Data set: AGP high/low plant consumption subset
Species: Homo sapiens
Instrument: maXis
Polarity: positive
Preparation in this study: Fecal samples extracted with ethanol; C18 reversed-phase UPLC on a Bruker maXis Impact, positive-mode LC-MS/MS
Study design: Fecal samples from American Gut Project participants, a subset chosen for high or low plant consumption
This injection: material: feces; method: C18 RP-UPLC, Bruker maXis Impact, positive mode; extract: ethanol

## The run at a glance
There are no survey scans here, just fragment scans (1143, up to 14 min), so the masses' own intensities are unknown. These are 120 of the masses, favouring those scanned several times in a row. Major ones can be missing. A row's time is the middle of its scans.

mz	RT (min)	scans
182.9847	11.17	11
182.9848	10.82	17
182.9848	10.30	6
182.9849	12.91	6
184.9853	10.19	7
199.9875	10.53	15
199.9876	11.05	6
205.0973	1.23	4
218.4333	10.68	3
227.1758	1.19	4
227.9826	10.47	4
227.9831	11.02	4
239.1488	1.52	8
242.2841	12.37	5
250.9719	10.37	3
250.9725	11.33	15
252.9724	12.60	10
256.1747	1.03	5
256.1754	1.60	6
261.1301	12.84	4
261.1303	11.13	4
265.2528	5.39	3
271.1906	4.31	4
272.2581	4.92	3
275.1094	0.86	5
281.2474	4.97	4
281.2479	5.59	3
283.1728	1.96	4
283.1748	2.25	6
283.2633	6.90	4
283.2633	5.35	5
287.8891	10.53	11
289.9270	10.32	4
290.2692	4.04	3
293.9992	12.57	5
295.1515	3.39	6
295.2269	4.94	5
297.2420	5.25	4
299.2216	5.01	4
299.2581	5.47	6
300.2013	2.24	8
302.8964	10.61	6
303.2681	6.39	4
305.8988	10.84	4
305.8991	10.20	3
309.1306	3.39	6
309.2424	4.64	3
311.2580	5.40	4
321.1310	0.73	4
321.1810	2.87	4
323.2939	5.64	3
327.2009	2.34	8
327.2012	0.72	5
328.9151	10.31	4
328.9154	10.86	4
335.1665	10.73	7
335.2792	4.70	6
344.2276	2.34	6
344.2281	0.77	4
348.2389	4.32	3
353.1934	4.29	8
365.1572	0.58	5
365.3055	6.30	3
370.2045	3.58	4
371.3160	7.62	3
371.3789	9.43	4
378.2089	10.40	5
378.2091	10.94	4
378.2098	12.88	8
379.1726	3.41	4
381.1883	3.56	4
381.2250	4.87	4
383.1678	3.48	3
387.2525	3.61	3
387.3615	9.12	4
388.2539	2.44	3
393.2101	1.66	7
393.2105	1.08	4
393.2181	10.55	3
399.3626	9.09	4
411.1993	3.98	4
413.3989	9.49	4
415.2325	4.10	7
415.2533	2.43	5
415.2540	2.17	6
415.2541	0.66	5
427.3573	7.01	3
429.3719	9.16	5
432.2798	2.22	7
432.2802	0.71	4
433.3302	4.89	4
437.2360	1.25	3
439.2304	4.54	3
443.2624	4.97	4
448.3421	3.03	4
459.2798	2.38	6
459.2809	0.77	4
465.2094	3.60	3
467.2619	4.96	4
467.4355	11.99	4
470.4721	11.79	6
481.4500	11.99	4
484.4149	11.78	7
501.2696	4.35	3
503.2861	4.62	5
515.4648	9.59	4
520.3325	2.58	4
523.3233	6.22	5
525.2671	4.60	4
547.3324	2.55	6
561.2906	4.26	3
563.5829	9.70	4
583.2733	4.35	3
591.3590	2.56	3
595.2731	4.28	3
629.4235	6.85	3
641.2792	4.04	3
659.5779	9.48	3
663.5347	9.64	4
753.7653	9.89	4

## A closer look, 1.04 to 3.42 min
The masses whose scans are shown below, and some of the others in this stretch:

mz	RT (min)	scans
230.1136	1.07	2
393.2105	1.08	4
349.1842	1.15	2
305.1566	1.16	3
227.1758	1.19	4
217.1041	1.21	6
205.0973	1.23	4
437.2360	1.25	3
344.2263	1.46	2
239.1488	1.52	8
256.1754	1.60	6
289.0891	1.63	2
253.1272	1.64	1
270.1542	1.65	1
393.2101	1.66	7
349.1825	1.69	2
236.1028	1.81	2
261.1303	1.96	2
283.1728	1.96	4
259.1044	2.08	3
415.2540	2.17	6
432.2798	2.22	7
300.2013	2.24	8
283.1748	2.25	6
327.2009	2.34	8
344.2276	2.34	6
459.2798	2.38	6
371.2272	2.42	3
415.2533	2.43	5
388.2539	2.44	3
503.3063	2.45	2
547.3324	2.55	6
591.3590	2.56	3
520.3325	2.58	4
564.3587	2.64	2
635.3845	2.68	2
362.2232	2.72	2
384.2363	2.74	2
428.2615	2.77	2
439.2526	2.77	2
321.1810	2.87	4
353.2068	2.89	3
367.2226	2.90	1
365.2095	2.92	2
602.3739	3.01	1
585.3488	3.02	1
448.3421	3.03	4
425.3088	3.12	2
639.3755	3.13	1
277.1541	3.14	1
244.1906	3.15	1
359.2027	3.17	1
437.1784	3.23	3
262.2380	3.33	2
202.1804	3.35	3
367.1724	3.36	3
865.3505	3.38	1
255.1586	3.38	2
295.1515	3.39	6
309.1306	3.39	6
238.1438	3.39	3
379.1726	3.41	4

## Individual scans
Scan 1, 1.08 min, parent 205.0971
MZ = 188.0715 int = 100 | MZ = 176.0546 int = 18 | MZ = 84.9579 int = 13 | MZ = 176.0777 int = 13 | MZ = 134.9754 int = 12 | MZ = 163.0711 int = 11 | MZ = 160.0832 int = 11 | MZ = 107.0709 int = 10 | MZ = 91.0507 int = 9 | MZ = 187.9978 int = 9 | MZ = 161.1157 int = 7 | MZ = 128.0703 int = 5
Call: Likely formula C11H12N2O2 ([M+H]+, ion C11H13N2O2+).

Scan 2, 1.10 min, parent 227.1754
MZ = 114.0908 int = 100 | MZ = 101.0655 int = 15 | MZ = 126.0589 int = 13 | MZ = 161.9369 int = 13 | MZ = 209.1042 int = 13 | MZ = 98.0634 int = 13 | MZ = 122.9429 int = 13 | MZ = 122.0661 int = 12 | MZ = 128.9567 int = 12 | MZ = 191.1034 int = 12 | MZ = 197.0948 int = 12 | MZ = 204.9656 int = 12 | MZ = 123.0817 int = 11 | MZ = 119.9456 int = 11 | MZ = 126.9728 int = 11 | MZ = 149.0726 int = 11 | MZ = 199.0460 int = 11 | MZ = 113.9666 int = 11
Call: Best ion formula, uncertain: C12H23N2O2+.

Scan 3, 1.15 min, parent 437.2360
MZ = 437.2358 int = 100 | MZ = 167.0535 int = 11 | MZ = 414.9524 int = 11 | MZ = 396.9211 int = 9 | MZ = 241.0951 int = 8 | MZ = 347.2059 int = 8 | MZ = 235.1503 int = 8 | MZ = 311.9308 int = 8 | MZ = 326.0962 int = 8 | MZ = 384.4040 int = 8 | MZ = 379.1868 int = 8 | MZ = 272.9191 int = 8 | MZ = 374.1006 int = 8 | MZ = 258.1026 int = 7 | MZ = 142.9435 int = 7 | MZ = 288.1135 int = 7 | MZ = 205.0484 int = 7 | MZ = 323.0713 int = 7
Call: Best ion formula, uncertain: C18H38NaO10+. Another ion of the same compound would help confirm this.

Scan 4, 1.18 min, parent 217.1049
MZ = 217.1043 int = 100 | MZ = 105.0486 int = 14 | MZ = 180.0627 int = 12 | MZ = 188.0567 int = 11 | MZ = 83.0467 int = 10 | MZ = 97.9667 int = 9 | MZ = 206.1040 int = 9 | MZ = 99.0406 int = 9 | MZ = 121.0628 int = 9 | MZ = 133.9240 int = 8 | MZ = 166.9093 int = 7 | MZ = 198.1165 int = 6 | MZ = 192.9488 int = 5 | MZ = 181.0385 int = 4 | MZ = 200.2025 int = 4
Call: Best ion formula, uncertain: C9H14N4NaO+. This scan alone may not settle the call.

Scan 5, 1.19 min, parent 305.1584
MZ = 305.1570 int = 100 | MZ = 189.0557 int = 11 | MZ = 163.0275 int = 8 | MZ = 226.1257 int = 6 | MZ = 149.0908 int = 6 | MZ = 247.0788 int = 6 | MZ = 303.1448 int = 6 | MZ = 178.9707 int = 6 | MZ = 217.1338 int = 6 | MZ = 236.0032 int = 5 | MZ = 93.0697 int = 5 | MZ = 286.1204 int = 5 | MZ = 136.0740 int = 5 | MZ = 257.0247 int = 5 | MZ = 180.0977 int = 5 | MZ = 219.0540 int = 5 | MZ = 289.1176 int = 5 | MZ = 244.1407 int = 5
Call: Fragments with one fitting formula: 149.0908 C5H13N2O3+, 93.0697 C7H9+.

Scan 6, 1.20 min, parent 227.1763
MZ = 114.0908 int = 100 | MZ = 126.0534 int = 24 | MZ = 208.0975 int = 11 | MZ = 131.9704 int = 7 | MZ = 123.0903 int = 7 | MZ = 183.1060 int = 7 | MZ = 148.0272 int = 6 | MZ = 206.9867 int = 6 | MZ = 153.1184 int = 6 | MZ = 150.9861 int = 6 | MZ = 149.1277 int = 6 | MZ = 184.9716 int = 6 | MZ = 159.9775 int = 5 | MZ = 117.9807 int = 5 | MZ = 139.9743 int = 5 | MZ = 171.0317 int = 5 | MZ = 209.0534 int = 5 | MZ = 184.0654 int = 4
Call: Best ion formula, uncertain: C12H23N2O2+. This scan alone may not settle the call. Estimated probability 0.69.
Annotated peaks:
- m/z 114.0908 C6H12NO+
- m/z 123.0903 C7H11N2+
- m/z 126.0534 C6H8NO2+
- m/z 149.1277 C6H17N2O2+

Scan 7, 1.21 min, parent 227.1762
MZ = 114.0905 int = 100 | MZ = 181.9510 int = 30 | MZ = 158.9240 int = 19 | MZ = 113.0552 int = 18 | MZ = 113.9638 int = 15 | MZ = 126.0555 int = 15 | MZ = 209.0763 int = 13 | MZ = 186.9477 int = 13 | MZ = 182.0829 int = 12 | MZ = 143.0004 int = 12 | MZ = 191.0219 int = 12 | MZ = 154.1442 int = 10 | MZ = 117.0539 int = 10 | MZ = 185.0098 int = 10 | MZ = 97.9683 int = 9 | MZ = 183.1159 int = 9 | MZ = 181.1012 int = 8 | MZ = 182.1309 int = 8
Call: Best ion formula, uncertain: C12H23N2O2+. This scan alone may not settle the call.

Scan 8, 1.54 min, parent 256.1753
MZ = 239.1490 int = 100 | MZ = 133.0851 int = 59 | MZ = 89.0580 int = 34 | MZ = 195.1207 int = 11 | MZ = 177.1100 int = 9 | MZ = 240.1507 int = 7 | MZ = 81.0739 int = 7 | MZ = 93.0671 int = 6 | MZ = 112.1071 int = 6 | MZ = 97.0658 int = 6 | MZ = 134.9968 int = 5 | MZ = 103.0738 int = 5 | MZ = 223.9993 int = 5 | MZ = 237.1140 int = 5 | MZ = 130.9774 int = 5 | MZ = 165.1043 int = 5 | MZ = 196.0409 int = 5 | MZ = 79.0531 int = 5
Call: Composition C10H26NO6+; not identified further. This scan alone may not settle the call.

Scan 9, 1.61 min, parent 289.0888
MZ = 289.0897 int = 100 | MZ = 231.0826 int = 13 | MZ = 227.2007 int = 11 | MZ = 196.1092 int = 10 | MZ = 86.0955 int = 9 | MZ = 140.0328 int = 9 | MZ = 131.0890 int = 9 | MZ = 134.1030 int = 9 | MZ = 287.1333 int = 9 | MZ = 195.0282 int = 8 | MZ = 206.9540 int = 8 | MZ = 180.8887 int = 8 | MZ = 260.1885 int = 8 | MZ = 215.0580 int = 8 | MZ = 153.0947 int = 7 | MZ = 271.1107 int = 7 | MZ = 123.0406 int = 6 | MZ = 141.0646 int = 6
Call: Fragments with one fitting formula: 141.0646 C6H9N2O2+, 86.0955 C5H12N+.

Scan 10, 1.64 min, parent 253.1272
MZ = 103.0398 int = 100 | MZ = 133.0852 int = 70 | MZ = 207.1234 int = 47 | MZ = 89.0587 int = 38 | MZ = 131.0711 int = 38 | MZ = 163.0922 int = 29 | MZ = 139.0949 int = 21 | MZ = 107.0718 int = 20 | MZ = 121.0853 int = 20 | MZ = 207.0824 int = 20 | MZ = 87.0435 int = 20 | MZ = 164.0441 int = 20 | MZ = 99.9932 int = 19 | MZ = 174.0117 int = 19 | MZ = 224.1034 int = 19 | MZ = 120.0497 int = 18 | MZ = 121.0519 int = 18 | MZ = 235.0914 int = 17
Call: Precursor loses C5H8O4 to 121.0853. Fragments with one fitting formula: 164.0441 C7H6N3O2+, 133.0852 C6H13O3+, 121.0853 C5H13O3+, 89.0587 C4H9O2+, 87.0435 C4H7O2+.

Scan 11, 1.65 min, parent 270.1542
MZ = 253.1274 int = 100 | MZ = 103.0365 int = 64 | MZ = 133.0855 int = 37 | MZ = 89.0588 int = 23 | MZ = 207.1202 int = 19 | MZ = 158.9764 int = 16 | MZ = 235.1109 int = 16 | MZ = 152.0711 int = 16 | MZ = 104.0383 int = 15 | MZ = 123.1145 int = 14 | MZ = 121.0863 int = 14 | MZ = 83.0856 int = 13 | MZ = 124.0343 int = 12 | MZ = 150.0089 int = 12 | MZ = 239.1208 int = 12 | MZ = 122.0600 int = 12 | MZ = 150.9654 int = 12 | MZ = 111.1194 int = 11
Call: Best ion formula, uncertain: C10H24NO7+.

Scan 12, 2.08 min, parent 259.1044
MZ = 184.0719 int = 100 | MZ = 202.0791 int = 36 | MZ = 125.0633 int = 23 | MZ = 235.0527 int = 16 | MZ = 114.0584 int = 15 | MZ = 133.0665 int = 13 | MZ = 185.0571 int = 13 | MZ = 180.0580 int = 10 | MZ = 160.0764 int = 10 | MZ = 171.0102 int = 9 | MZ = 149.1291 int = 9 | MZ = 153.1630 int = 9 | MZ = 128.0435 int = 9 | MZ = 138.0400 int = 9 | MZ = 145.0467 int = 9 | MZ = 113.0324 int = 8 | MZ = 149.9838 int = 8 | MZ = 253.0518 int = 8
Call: Precursor loses C2H5NO2 to 184.0719.

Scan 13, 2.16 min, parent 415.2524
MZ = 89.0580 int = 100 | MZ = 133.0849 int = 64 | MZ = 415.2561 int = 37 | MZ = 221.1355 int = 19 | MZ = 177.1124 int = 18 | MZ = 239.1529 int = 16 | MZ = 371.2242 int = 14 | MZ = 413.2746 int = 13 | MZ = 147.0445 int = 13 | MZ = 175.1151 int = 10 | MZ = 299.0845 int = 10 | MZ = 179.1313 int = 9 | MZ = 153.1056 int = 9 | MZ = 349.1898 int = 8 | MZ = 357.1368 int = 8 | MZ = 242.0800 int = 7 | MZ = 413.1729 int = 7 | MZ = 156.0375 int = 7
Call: Best ion formula, uncertain: C18H39O10+.

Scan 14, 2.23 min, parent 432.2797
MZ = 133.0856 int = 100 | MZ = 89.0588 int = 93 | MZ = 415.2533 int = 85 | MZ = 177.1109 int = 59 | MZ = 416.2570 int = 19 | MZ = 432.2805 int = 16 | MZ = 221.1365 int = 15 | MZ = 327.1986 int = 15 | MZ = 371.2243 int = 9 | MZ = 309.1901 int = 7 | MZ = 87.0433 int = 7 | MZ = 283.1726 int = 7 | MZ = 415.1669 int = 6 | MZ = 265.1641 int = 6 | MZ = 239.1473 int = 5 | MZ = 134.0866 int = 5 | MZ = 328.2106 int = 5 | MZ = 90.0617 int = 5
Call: [M+NH4]+ of C18H38O10: Nonaethylene glycol, OCCOCCOCCOCCOCCOCCOCCOCCOCCO, or an isomer much like it. Estimated probability 0.91. Likely class: Organooxygen compounds.
Annotated peaks:
- m/z 87.0433 C4H7O2+
- m/z 89.0588 C4H9O2+
- m/z 133.0856 C6H13O3+
- m/z 177.1109 C8H17O4+
- m/z 221.1365 C10H21O5+
- m/z 239.1473 C10H23O6+
- m/z 327.1986 C14H31O8+
- m/z 328.2106 C17H30NO5+
- m/z 371.2243 C16H35O9+
- m/z 415.2533 C18H39O10+
- m/z 432.2805 precursor
Chance of each structure for C18H38O10 [M+NH4]+:
- 0.42 Nonaethylene glycol, OCCOCCOCCOCCOCCOCCOCCOCCOCCO
- 0.58 other

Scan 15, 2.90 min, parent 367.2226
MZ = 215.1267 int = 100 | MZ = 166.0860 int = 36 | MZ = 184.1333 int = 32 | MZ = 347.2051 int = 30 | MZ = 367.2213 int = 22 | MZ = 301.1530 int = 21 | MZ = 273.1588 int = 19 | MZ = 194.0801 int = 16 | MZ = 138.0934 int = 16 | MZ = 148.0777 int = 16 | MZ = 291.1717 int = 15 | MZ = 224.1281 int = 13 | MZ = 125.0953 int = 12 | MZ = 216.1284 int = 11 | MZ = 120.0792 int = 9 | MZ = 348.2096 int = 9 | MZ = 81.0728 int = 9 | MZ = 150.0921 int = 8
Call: Fragments with one fitting formula: 166.0860 C9H12NO2+, 125.0953 C8H13O+.

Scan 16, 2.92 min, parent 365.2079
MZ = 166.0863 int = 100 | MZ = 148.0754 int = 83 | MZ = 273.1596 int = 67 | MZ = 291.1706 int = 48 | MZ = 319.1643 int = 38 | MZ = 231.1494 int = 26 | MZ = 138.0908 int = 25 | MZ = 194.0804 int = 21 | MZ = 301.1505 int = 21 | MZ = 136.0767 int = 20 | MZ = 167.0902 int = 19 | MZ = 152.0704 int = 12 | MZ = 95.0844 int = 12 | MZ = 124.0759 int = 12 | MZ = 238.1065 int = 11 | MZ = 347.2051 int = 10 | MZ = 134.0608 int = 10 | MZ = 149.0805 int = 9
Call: Best ion formula, uncertain: C19H29N2O5+. Estimated probability 0.75.
Annotated peaks:
- m/z 95.0844 C7H11+
- m/z 124.0759 C7H10NO+
- m/z 138.0908 C8H12NO+
- m/z 148.0754 C9H10NO+
- m/z 152.0704 C8H10NO2+
- m/z 166.0863 C9H12NO2+
- m/z 194.0804 C10H12NO3+
- m/z 238.1065 C12H16NO4+
- m/z 319.1643 C17H23N2O4+

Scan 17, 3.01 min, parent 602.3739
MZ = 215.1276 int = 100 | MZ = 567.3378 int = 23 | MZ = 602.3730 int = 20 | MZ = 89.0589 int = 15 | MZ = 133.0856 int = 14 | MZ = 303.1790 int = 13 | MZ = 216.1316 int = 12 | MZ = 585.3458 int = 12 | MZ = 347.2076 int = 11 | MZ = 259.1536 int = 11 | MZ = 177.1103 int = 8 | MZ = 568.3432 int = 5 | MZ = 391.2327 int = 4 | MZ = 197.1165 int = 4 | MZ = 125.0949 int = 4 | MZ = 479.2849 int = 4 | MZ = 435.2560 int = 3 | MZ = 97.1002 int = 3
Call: Likely formula C27H52O13 ([M+NH4]+, ion C27H56NO13+). Estimated probability 0.95.
Annotated peaks:
- m/z 89.0589 C4H9O2+
- m/z 133.0856 C6H13O3+
- m/z 197.1165 C11H17O3+
- m/z 215.1276 C11H19O4+
- m/z 259.1536 C13H23O5+
- m/z 303.1790 C15H27O6+
- m/z 585.3458 C27H53O13+
- m/z 602.3730 precursor
Chance of each structure for C27H52O13 [M+NH4]+:
- 0.15 O=C(O)CCCCCCCC(=O)OCCOCCOCCOCCOCCOCCOCCOCCOCCO (in silico)
- 0.07 O=C(CCCCCCCC(=O)OCCOCCOCCOCCOCCO)OCCOCCOCCOCCO (in silico)
- 0.78 other

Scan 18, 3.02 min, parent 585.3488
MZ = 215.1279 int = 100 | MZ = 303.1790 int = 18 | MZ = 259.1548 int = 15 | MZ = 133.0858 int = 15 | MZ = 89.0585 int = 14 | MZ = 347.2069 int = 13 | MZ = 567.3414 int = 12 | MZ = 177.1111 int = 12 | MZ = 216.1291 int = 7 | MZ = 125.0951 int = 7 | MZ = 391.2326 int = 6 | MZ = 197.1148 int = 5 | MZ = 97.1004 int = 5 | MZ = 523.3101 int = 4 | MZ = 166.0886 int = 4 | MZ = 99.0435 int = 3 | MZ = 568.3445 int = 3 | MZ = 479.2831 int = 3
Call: Appears at about the same time as scan 17, and the two masses fit one molecule, C27H52O13, as [M+NH4]+ there and [M+H]+ here. So this ion is probably C27H53O13+.

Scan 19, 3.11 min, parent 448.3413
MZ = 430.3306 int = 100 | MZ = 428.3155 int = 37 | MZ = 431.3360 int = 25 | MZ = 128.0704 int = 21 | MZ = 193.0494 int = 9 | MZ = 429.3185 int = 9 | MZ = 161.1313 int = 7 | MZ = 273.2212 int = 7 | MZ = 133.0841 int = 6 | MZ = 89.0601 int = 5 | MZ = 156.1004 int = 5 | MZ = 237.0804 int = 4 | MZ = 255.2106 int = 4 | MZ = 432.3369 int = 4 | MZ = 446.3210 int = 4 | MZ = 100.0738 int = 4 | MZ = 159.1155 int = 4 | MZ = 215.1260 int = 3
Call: Composition C27H46NO4+; not identified further. Estimated probability 1.00. Likely class: Steroids and steroid derivatives.
Annotated peaks:
- m/z 128.0704 C6H10NO2+
- m/z 156.1004 C8H14NO2+
- m/z 161.1313 C12H17+
- m/z 193.0494 C10H9O4+
- m/z 430.3306 C27H44NO3+

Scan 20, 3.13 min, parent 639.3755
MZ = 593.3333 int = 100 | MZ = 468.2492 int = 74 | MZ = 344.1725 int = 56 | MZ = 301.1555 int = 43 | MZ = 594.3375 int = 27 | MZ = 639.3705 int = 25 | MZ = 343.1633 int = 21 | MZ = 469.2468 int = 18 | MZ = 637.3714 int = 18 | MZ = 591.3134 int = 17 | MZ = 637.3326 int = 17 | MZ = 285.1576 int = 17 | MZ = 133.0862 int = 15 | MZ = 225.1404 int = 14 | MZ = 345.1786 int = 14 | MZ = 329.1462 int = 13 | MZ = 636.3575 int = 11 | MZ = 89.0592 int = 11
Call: Best ion formula, uncertain: C35H51N4O7+. Estimated probability 0.77.
Annotated peaks:
- m/z 285.1576 C17H21N2O2+
- m/z 301.1555 C20H19N3+•
- m/z 329.1462 C15H23NO7+•
- m/z 343.1633 C19H23N2O4+
- m/z 344.1725 C19H24N2O4+•
- m/z 468.2492 C28H36O6+•
- m/z 591.3134 C33H43N4O6+
- m/z 639.3705 precursor

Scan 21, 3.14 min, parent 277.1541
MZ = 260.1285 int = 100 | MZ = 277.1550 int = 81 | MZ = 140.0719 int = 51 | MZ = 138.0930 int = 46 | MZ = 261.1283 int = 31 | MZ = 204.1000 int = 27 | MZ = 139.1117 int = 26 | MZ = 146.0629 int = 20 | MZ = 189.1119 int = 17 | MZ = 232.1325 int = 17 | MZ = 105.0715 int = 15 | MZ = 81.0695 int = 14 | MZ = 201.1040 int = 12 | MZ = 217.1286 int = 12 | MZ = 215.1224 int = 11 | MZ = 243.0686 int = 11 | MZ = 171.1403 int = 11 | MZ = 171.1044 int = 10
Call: Best ion formula, uncertain: C15H21N2O3+.

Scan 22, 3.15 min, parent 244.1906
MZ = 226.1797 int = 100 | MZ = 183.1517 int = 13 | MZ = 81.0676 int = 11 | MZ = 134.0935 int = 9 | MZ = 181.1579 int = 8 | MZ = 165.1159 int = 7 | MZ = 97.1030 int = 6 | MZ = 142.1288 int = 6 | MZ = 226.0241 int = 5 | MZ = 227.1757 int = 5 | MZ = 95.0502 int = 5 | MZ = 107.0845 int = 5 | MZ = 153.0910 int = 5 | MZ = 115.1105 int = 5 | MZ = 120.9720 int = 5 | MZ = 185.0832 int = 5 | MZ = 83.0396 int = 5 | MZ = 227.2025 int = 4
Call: Likely formula C13H25NO3 ([M+H]+, ion C13H26NO3+). Estimated probability 0.99.
Annotated peaks:
- m/z 107.0845 C8H11+
- m/z 115.1105 C7H15O+
- m/z 181.1579 C12H21O+
- m/z 226.1797 C13H24NO2+
Chance of each structure for C13H25NO3 [M+H]+:
- 0.42 N-Undecanoylglycine, CCCCCCCCCCC(=O)NCC(=O)O
- 0.58 other

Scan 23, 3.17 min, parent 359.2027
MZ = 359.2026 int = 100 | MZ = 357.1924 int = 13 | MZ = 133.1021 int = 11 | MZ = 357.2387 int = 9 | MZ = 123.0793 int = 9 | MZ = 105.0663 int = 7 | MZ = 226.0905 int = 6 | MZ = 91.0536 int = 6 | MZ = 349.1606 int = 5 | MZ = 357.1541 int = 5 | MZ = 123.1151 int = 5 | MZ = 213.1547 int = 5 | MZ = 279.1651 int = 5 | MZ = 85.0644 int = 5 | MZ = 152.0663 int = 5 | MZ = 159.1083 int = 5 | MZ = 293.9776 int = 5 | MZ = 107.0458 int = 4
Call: Fragments with one fitting formula: 91.0536 C7H7+, 85.0644 C5H9O+.

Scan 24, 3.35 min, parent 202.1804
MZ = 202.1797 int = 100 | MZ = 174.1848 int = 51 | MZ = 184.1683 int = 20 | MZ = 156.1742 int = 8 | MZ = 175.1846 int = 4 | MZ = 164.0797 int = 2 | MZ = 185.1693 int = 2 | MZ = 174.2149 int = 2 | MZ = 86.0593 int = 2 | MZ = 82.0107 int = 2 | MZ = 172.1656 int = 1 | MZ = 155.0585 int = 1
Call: Likely formula C11H23NO2 ([M+H]+, ion C11H24NO2+). Estimated probability 0.96.
Annotated peaks:
- m/z 156.1742 C10H22N+
- m/z 174.1848 C10H24NO+
- m/z 184.1683 C11H22NO+
- m/z 202.1797 precursor
Chance of each structure for C11H23NO2 [M+H]+:
- 0.18 CCCCCCCCN(C=O)CCO (in silico)
- 0.82 other

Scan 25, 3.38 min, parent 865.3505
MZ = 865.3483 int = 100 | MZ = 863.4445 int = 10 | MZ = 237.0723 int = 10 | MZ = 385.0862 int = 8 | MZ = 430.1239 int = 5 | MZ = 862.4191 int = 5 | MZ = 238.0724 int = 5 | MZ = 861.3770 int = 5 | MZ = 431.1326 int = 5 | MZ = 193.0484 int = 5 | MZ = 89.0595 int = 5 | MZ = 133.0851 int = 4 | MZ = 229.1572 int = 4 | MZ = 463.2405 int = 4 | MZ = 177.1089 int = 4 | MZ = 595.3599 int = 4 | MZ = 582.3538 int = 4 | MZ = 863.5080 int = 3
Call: Fragments with one fitting formula: 133.0851 C6H13O3+, 89.0595 C4H9O2+.

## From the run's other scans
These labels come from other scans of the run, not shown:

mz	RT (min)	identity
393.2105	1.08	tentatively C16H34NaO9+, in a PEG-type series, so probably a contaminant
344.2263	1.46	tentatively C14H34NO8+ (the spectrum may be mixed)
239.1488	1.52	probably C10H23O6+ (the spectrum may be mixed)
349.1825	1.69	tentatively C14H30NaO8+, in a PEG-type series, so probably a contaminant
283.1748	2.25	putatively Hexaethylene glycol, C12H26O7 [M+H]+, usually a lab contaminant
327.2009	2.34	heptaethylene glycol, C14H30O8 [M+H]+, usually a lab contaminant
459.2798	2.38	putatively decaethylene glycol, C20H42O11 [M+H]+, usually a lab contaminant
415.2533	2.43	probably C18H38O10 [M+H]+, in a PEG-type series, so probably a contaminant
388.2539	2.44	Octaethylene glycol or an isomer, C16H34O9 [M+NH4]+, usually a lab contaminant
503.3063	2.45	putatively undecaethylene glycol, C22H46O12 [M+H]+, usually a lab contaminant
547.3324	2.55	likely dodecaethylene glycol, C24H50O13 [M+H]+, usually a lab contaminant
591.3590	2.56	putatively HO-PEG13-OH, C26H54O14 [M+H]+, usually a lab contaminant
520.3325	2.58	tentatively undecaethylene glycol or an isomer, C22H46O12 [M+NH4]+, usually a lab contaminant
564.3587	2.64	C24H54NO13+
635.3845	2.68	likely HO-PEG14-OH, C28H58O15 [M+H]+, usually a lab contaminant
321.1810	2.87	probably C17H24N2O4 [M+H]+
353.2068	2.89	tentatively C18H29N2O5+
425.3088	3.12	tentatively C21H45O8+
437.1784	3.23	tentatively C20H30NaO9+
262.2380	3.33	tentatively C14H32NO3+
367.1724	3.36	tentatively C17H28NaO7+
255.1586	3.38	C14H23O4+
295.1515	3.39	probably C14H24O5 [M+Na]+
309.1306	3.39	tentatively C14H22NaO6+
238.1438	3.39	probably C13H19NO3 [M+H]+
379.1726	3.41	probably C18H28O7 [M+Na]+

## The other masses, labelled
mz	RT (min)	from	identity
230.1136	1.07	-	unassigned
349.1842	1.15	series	probably an ethoxylated polymer, in a series with steps of C2H4O
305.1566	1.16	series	probably an ethoxylated polymer, in a series with steps of C2H4O
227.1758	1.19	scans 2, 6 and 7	tentatively C12H23N2O2+
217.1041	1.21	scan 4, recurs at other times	tentatively C9H14N4NaO+ (perhaps background, or a peak's tail)
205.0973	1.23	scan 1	probably C11H12N2O2 [M+H]+
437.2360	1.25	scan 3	tentatively C18H38NaO10+, in a PEG-type series, so probably a contaminant
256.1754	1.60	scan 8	probably C10H26NO6+
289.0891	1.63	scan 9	unassigned
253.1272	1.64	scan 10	unassigned
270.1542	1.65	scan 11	tentatively C10H24NO7+
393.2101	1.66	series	probably an ethoxylated polymer, in a series with steps of C2H4O
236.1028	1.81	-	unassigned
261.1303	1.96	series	probably an ethoxylated polymer, in a series with steps of C2H4O
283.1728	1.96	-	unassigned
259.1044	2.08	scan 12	unassigned
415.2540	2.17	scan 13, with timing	probably [M+H]+ of the molecule that gives 432.2798 (Nonaethylene glycol or an isomer), usually a lab contaminant
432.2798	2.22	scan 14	Nonaethylene glycol or an isomer, C18H38O10 [M+NH4]+, usually a lab contaminant
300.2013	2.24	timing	probably [M+NH4]+ of the molecule that gives 283.1748 (putatively Hexaethylene glycol), usually a lab contaminant
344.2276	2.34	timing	probably [M+NH4]+ of the molecule that gives 327.2009 (heptaethylene glycol), usually a lab contaminant
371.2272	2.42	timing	probably [M+H]+ of the molecule that gives 388.2539 (Octaethylene glycol or an isomer), usually a lab contaminant
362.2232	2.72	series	probably an ethoxylated polymer, in a series with steps of C2H4O
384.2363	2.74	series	probably an ethoxylated polymer, in a series with steps of C2H4O
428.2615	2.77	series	probably an ethoxylated polymer, in a series with steps of C2H4O
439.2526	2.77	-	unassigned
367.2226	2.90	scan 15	unassigned
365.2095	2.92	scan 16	tentatively C19H29N2O5+
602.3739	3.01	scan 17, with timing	probably [M+NH4]+ of the molecule that gives 585.3488 (C27H52O13)
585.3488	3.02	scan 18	probably C27H52O13 [M+H]+
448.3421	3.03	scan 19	C27H46NO4+
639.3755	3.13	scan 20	tentatively C35H51N4O7+
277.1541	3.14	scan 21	tentatively C15H21N2O3+
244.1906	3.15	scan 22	probably C13H25NO3 [M+H]+
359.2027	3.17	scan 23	unassigned
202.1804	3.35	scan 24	probably C11H23NO2 [M+H]+
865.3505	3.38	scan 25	unassigned

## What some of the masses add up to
- At 2.22 min, 2 masses probably come from one molecule, Nonaethylene glycol or an isomer (C18H38O10), usually a lab contaminant: 432.2798 [M+NH4]+ and 415.2540 [M+H]+.
- At 2.25 min, 2 masses probably come from one molecule, putatively Hexaethylene glycol (C12H26O7), usually a lab contaminant: 283.1748 [M+H]+ and 300.2013 [M+NH4]+.
- At 2.34 min, 2 masses probably come from one molecule, heptaethylene glycol (C14H30O8), usually a lab contaminant: 327.2009 [M+H]+ and 344.2276 [M+NH4]+.
- At 2.44 min, 2 masses probably come from one molecule, Octaethylene glycol or an isomer (C16H34O9), usually a lab contaminant: 388.2539 [M+NH4]+ and 371.2272 [M+H]+.
- At 3.02 min, 2 masses probably come from one molecule, C27H52O13: 585.3488 [M+H]+ and 602.3739 [M+NH4]+.